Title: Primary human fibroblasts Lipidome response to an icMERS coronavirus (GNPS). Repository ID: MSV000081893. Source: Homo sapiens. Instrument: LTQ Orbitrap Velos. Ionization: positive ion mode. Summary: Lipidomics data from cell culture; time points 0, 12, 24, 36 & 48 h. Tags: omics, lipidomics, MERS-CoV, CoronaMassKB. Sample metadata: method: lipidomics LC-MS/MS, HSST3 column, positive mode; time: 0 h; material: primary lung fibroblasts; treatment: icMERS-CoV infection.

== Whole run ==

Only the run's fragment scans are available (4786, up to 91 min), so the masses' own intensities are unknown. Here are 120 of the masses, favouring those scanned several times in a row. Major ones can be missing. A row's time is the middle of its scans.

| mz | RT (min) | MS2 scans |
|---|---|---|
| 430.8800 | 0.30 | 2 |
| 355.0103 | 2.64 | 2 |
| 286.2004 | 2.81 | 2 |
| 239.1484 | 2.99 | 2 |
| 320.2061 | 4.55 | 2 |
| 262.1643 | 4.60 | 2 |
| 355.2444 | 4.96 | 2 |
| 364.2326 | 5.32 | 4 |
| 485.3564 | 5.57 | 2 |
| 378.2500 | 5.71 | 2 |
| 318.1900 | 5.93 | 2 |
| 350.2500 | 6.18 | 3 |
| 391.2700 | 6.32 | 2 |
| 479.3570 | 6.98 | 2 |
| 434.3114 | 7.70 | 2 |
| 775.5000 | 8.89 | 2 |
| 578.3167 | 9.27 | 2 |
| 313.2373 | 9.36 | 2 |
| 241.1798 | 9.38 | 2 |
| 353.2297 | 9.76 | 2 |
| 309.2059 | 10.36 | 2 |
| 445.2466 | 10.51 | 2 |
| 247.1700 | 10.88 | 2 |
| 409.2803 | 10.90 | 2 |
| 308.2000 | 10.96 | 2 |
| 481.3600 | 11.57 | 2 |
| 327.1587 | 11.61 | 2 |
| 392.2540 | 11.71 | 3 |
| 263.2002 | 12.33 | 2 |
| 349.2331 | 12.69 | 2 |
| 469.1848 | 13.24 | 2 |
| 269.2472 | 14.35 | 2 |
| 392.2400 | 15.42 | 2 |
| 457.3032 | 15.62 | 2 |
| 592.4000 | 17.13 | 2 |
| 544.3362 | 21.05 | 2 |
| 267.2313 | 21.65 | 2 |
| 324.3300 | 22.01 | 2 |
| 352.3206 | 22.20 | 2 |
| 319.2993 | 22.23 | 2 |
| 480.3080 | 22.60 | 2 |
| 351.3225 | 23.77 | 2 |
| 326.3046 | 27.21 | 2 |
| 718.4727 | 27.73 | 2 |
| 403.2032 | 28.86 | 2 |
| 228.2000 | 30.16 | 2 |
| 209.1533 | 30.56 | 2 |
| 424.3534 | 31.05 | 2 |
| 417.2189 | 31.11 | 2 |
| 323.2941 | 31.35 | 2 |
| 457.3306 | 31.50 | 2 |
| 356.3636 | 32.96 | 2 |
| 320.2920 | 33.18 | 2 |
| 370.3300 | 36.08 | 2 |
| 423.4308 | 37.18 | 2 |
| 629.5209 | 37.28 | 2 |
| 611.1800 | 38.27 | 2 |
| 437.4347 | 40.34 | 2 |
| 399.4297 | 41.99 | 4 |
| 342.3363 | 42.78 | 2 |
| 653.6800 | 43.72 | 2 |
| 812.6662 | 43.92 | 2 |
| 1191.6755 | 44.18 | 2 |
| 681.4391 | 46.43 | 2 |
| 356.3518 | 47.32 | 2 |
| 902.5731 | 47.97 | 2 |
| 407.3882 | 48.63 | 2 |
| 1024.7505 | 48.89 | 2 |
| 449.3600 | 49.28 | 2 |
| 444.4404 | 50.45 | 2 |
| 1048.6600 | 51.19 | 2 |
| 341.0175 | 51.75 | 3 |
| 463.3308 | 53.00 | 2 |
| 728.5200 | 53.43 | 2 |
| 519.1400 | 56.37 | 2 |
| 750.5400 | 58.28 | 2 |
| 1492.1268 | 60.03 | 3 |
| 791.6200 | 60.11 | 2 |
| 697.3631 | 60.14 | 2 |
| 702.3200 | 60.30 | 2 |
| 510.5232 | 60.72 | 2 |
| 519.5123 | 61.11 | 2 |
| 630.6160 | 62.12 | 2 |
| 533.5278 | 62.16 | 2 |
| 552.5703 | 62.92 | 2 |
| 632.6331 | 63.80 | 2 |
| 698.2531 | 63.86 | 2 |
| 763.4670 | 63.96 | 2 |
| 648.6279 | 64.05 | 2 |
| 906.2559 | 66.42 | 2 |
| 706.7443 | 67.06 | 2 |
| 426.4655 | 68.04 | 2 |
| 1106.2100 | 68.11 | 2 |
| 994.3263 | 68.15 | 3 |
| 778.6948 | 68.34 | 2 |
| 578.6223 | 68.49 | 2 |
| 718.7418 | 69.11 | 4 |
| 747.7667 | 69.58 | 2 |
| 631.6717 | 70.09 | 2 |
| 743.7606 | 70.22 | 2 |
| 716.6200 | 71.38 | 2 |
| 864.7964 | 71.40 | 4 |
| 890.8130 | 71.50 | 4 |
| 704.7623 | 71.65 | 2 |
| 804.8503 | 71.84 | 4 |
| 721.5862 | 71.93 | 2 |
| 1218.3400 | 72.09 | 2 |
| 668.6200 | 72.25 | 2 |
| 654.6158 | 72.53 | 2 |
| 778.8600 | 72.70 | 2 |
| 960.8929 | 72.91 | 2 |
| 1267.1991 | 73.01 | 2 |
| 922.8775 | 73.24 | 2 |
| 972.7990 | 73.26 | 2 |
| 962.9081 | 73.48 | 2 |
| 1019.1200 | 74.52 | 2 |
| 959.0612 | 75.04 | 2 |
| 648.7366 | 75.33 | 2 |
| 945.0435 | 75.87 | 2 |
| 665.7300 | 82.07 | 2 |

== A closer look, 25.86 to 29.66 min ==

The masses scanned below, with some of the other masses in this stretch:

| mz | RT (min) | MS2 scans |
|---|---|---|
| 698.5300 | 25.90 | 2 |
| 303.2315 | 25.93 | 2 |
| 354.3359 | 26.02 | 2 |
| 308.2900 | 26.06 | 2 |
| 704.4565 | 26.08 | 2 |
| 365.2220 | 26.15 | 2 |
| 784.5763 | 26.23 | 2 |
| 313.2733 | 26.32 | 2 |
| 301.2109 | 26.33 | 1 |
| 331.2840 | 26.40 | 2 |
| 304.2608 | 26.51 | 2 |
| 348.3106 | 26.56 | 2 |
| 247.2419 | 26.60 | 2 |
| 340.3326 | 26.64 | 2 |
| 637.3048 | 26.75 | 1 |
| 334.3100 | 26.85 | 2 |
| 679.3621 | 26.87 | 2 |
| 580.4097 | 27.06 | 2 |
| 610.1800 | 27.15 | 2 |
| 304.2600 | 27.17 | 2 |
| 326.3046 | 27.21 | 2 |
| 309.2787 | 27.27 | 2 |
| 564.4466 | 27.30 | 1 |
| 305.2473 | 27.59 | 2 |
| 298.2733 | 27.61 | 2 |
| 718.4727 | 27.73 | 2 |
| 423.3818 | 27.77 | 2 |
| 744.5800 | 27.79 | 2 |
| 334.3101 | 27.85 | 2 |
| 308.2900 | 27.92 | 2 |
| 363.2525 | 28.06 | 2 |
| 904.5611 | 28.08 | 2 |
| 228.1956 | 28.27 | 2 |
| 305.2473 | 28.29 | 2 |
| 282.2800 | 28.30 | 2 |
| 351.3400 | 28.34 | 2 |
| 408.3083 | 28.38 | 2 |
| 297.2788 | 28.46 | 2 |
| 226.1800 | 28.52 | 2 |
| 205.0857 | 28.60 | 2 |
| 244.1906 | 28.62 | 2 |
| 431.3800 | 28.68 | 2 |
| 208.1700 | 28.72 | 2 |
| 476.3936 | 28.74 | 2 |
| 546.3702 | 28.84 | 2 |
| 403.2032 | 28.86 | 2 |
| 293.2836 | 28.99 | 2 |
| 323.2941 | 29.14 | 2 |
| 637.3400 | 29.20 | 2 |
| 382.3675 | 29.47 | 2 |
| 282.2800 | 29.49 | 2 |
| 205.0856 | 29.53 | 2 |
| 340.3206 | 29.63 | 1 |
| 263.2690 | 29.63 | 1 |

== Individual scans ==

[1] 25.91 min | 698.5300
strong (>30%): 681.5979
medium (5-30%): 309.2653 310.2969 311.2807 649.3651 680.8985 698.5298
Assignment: Ion formula probably C36H74NO11+. The selected precursor is its M+2 isotope peak.

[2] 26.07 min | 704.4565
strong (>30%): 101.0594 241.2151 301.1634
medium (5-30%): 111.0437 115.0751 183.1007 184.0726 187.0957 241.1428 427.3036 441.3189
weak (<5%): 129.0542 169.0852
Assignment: C36H66NO12+; most likely C36H62O12 as [M+NH4]+. No structure assigned. Confidence 0.83.
Peaks: m/z 441.3189 C25H45O6+; m/z 427.3036 C24H43O6+; m/z 301.1634 C15H25O6+; m/z 241.2151 C15H29O2+; m/z 241.1428 C13H21O4+; m/z 187.0957 C9H15O4+; m/z 183.1007 C10H15O3+; m/z 129.0542 C6H9O3+; m/z 115.0751 C6H11O2+; m/z 111.0437 C6H7O2+; m/z 101.0594 C5H9O2+

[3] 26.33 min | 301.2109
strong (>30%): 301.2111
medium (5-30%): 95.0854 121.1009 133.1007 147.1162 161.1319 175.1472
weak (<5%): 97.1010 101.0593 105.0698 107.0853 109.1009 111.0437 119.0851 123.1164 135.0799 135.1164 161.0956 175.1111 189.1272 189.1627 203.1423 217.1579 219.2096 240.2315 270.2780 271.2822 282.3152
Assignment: Low-mass fragments fit 161.1319 C12H17+, 147.1162 C11H15+, 135.1164 C10H15+, 133.1007 C10H13+, 123.1164 C9H15+, 121.1009 C9H13+, 119.0851 C9H11+, 109.1009 C8H13+, 107.0853 C8H11+, 97.1010 C7H13+, 95.0854 C7H11+. Formula candidates: C15H29N2O4+, score 0.11. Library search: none.

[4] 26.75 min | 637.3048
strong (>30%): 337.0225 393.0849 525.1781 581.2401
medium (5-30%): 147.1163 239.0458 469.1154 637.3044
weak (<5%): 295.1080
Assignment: Ion formula probably C33H51O8P2+. Confidence 0.58.
Chance of each structure for C33H50O8P2 [M+H]+: CC(C)(C)c1ccc(OP2(=O)OCC3(CO2)COP(=O)(Oc2ccc(C(C)(C)C)cc2C(C)(C)C)OC3)c(C(C)(C)C)c1 0.28; none of these 0.72
Peaks: m/z 637.3044 C33H51O8P2+ (precursor); m/z 581.2401 C29H43O8P2+ loss of C4H8; m/z 525.1781 C25H35O8P2+; m/z 469.1154 C21H27O8P2+; m/z 393.0849 C15H23O8P2+; m/z 147.1163 C11H15+

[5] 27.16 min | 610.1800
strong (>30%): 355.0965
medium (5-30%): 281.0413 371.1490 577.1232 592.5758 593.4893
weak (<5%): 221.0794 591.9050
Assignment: Likely siloxane background ion. This scan alone may not settle the call. Confidence 0.93.

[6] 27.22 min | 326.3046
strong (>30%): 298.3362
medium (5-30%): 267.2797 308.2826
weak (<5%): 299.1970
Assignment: Ion formula C20H40NO2+; adduct and structure open. Much of the strong signal is not assigned to this ion.

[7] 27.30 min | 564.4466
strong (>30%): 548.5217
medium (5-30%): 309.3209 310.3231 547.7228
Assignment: Ion formula C30H62NO8+; adduct and structure open. This scan alone may not settle the call. Much of the strong signal is not assigned to this ion.

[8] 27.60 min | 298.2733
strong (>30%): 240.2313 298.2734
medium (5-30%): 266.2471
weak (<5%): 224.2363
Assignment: C18H36NO2+; most likely C18H35NO2 as [M+H]+. No structure assigned. Confidence 0.71.
Peaks: m/z 298.2734 C18H36NO2+ (precursor); m/z 266.2471 C17H32NO+ loss of CH4O; m/z 240.2313 C15H30NO+ loss of C3H6O; m/z 224.2363 C15H30N+ loss of C3H6O2

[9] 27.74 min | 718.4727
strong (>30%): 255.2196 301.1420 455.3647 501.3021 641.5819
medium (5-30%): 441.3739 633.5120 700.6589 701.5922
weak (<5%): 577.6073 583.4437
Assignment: Ion formula probably C37H68NO12+. This scan alone may not settle the call. Confidence 0.72.
Peaks: m/z 501.3021 C26H45O9+; m/z 301.1420 C18H21O4+

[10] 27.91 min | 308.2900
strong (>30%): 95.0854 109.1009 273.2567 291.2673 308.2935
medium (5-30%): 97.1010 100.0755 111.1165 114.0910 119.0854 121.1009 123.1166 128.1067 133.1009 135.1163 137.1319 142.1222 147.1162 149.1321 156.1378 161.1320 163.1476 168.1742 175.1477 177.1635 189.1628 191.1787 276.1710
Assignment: Low-mass fragments fit 97.1010 C7H13+, 95.0854 C7H11+. No formula scored well. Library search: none.

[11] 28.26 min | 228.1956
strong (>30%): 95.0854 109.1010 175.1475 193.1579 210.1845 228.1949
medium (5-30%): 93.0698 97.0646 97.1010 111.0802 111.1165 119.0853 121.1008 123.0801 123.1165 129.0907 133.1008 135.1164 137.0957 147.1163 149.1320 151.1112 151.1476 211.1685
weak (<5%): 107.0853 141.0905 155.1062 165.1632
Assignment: Ion formula C13H26NO2+; adduct and structure open. Confidence 1.00. Likely class: Fatty Acyls.
Peaks: m/z 228.1949 C13H26NO2+ (precursor); m/z 211.1685 C13H23O2+ loss of NH3; m/z 210.1845 C13H24NO+ loss of H2O; m/z 193.1579 C13H21O+ loss of H2O + NH3; m/z 175.1475 C13H19+ loss of 2 H2O + NH3; m/z 165.1632 C12H21+ loss of CH5NO2; m/z 151.1476 C11H19+ loss of C2H7NO2; m/z 151.1112 C10H15O+; m/z 149.1320 C11H17+; m/z 147.1163 C11H15+; m/z 135.1164 C10H15+; m/z 133.1008 C10H13+; m/z 129.0907 C7H13O2+ loss of C6H13N; m/z 123.1165 C9H15+; m/z 123.0801 C8H11O+; m/z 121.1008 C9H13+; m/z 119.0853 C9H11+; m/z 111.1165 C8H15+; m/z 111.0802 C7H11O+; m/z 109.1010 C8H13+; m/z 107.0853 C8H11+; m/z 97.1010 C7H13+; m/z 97.0646 C6H9O+; m/z 95.0854 C7H11+; m/z 93.0698 C7H9+

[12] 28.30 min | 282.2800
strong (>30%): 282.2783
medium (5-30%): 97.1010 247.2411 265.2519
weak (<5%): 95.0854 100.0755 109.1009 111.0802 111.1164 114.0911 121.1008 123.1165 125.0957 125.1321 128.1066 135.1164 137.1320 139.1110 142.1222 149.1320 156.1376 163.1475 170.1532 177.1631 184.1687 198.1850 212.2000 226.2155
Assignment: FA 18:1 amide, C18H35NO, [M+H]+ (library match). (fatty acid amide).
Peaks: m/z 282.2783 C18H36NO+ (precursor); m/z 265.2519 C18H33O+ loss of NH3; m/z 247.2411 C18H31+ loss of H2O + NH3; m/z 226.2155 C14H28NO+ loss of C4H8; m/z 212.2000 C13H26NO+ loss of C5H10; m/z 198.1850 C12H24NO+ loss of C6H12; m/z 184.1687 C11H22NO+ loss of C7H14; m/z 170.1532 C10H20NO+; m/z 156.1376 C9H18NO+; m/z 149.1320 C11H17+; m/z 142.1222 C8H16NO+; m/z 139.1110 C9H15O+; m/z 137.1320 C10H17+; m/z 135.1164 C10H15+; m/z 128.1066 C7H14NO+; m/z 125.1321 C9H17+; m/z 125.0957 C8H13O+; m/z 123.1165 C9H15+; m/z 121.1008 C9H13+; m/z 114.0911 C6H12NO+; m/z 111.1164 C8H15+; m/z 111.0802 C7H11O+; m/z 109.1009 C8H13+; m/z 100.0755 C5H10NO+; m/z 97.1010 C7H13+; m/z 95.0854 C7H11+

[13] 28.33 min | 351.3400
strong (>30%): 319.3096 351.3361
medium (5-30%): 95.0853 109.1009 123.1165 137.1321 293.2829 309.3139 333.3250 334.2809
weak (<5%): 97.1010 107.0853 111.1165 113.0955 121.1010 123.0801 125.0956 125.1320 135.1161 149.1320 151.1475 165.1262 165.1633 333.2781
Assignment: Low-mass fragments fit 137.1321 C10H17+, 123.1165 C9H15+, 121.1010 C9H13+, 111.1165 C8H15+, 109.1009 C8H13+, 97.1010 C7H13+, 95.0853 C7H11+. No formula scored well. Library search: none.

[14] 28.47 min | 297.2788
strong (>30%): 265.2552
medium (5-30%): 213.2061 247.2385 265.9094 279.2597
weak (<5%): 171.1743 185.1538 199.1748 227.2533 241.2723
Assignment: Ion formula probably C19H37O2+.

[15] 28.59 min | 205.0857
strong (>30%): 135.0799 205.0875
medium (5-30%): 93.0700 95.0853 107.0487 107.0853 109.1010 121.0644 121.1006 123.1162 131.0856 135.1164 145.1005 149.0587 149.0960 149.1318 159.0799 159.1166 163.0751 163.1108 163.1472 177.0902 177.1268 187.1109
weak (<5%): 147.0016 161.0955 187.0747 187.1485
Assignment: Ion formula C12H13O3+; adduct and structure open. Confidence 0.94.
Peaks: m/z 205.0875 C12H13O3+ (precursor); m/z 177.0902 C11H13O2+ loss of CO; m/z 163.0751 C10H11O2+ loss of C2H2O; m/z 159.0799 C11H11O+ loss of CH2O2; m/z 149.0960 C10H13O+ loss of C2O2; m/z 149.0587 C9H9O2+ loss of C3H4O; m/z 135.0799 C9H11O+ loss of C3H2O2; m/z 131.0856 C10H11+ loss of C2H2O3; m/z 121.1006 C9H13+ loss of C3O3; m/z 121.0644 C8H9O+ loss of C4H4O2; m/z 107.0853 C8H11+ loss of C4H2O3; m/z 107.0487 C7H7O+ loss of C5H6O2; m/z 93.0700 C7H9+

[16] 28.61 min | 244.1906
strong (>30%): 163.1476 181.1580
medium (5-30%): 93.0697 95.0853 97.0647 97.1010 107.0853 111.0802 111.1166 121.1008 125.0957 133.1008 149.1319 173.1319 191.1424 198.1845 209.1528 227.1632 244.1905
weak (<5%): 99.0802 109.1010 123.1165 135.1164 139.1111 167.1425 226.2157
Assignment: Ion formula C13H26NO3+; adduct and structure open. Confidence 1.00.
Peaks: m/z 244.1905 C13H26NO3+ (precursor); m/z 227.1632 C13H23O3+ loss of NH3; m/z 209.1528 C13H21O2+ loss of H2O + NH3; m/z 198.1845 C12H24NO+ loss of CH2O2; m/z 191.1424 C13H19O+ loss of 2 H2O + NH3; m/z 181.1580 C12H21O+ loss of CH5NO2; m/z 173.1319 C13H17+; m/z 163.1476 C12H19+; m/z 149.1319 C11H17+; m/z 133.1008 C10H13+; m/z 125.0957 C8H13O+; m/z 123.1165 C9H15+; m/z 121.1008 C9H13+; m/z 111.1166 C8H15+; m/z 111.0802 C7H11O+; m/z 109.1010 C8H13+; m/z 107.0853 C8H11+; m/z 97.1010 C7H13+; m/z 97.0647 C6H9O+; m/z 95.0853 C7H11+; m/z 93.0697 C7H9+

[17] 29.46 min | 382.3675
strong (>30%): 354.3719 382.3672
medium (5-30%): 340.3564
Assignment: Ion formula C24H48NO2+; adduct and structure open. Confidence 0.99.
Peaks: m/z 382.3672 C24H48NO2+ (precursor); m/z 354.3719 C23H48NO+ loss of CO; m/z 340.3564 C22H46NO+ loss of C2H2O

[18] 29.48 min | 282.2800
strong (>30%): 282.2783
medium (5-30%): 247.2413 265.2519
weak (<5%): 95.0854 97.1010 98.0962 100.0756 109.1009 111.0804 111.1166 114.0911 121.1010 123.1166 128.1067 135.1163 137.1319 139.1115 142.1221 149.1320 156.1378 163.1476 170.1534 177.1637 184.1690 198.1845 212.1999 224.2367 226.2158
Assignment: FA 18:1 amide, C18H35NO, [M+H]+ (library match). (fatty acid amide).
Peaks: m/z 282.2783 C18H36NO+ (precursor); m/z 265.2519 C18H33O+ loss of NH3; m/z 247.2413 C18H31+ loss of H2O + NH3; m/z 226.2158 C14H28NO+ loss of C4H8; m/z 212.1999 C13H26NO+ loss of C5H10; m/z 198.1845 C12H24NO+ loss of C6H12; m/z 184.1690 C11H22NO+ loss of C7H14; m/z 170.1534 C10H20NO+; m/z 156.1378 C9H18NO+; m/z 149.1320 C11H17+; m/z 142.1221 C8H16NO+; m/z 139.1115 C9H15O+; m/z 137.1319 C10H17+; m/z 135.1163 C10H15+; m/z 128.1067 C7H14NO+; m/z 123.1166 C9H15+; m/z 121.1010 C9H13+; m/z 114.0911 C6H12NO+; m/z 111.1166 C8H15+; m/z 111.0804 C7H11O+; m/z 109.1009 C8H13+; m/z 100.0756 C5H10NO+; m/z 97.1010 C7H13+; m/z 95.0854 C7H11+

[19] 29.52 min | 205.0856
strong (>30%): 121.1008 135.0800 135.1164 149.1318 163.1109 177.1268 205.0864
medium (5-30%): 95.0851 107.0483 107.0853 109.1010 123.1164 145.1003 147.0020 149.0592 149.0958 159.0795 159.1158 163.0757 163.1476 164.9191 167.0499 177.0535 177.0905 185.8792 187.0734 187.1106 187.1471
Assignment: Ion formula C12H13O3+; adduct and structure open.

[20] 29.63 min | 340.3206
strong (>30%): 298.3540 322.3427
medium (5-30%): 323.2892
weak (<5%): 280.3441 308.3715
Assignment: Ion formula C21H42NO2+; adduct and structure open. This scan alone may not settle the call. Much of the strong signal is not assigned to this ion.

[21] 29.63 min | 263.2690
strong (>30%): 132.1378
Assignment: Ion formula probably C14H35N2O2+. This scan alone may not settle the call. Confidence 0.70.
Peaks: m/z 132.1378 C7H18NO+

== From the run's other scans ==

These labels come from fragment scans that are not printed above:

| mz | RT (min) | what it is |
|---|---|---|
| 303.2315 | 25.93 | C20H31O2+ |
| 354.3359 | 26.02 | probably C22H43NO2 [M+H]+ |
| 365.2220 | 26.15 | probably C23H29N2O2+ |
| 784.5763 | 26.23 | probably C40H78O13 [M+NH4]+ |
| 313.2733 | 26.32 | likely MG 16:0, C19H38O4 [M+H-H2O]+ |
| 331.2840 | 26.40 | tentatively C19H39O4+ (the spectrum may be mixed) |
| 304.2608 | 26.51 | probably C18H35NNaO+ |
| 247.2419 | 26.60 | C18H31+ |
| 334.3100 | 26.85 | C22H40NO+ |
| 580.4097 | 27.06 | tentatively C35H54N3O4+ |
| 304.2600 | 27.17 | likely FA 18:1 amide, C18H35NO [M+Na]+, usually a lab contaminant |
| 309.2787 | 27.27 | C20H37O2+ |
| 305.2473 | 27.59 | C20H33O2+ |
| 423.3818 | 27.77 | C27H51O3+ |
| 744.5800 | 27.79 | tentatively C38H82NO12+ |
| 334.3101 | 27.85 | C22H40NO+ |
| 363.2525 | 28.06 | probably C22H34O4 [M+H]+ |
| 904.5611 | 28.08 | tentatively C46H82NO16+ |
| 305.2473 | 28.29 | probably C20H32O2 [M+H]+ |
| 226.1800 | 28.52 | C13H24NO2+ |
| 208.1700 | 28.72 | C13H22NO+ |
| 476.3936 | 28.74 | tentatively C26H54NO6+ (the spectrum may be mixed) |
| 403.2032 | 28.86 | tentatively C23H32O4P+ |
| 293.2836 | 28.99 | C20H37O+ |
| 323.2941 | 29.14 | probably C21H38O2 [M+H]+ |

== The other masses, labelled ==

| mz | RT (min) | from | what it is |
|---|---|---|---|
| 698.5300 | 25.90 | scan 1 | perhaps an isotope peak of C36H74NO11+ |
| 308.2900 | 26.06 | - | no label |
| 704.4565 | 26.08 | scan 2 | probably C36H62O12 [M+NH4]+ |
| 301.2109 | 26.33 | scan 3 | no label |
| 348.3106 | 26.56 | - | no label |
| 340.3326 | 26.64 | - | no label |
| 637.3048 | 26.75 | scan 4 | tentatively C33H51O8P2+ |
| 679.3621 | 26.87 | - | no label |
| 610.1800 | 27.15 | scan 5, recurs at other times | probably a siloxane background ion (perhaps background, or a peak's tail) |
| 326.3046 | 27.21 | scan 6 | probably C20H40NO2+ (the spectrum may be mixed) |
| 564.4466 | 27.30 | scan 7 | probably C30H62NO8+ (the spectrum may be mixed) |
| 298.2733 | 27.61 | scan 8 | probably C18H35NO2 [M+H]+ |
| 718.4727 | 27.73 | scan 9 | tentatively C37H68NO12+ |
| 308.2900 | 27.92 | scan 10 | no label |
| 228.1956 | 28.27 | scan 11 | C13H26NO2+ |
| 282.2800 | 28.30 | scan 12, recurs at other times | putatively FA 18:1 amide, C18H35NO [M+H]+, usually a lab contaminant (perhaps background, or a peak's tail) |
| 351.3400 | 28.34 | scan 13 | no label |
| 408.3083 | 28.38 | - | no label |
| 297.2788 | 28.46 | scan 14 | tentatively C19H37O2+ |
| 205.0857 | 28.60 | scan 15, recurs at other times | C12H13O3+ (perhaps background, or a peak's tail) |
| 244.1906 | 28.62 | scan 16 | C13H26NO3+ |
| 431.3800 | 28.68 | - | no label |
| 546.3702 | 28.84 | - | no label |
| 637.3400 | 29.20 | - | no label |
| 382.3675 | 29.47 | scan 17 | C24H48NO2+ |
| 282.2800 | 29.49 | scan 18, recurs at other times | putatively FA 18:1 amide, C18H35NO [M+H]+, usually a lab contaminant (perhaps background, or a peak's tail) |
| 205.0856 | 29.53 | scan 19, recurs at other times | probably C12H13O3+ (perhaps background, or a peak's tail) |
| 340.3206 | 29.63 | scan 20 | probably C21H42NO2+ (the spectrum may be mixed) |
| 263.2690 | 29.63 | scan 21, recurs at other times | tentatively C14H35N2O2+ (perhaps background, or a peak's tail) |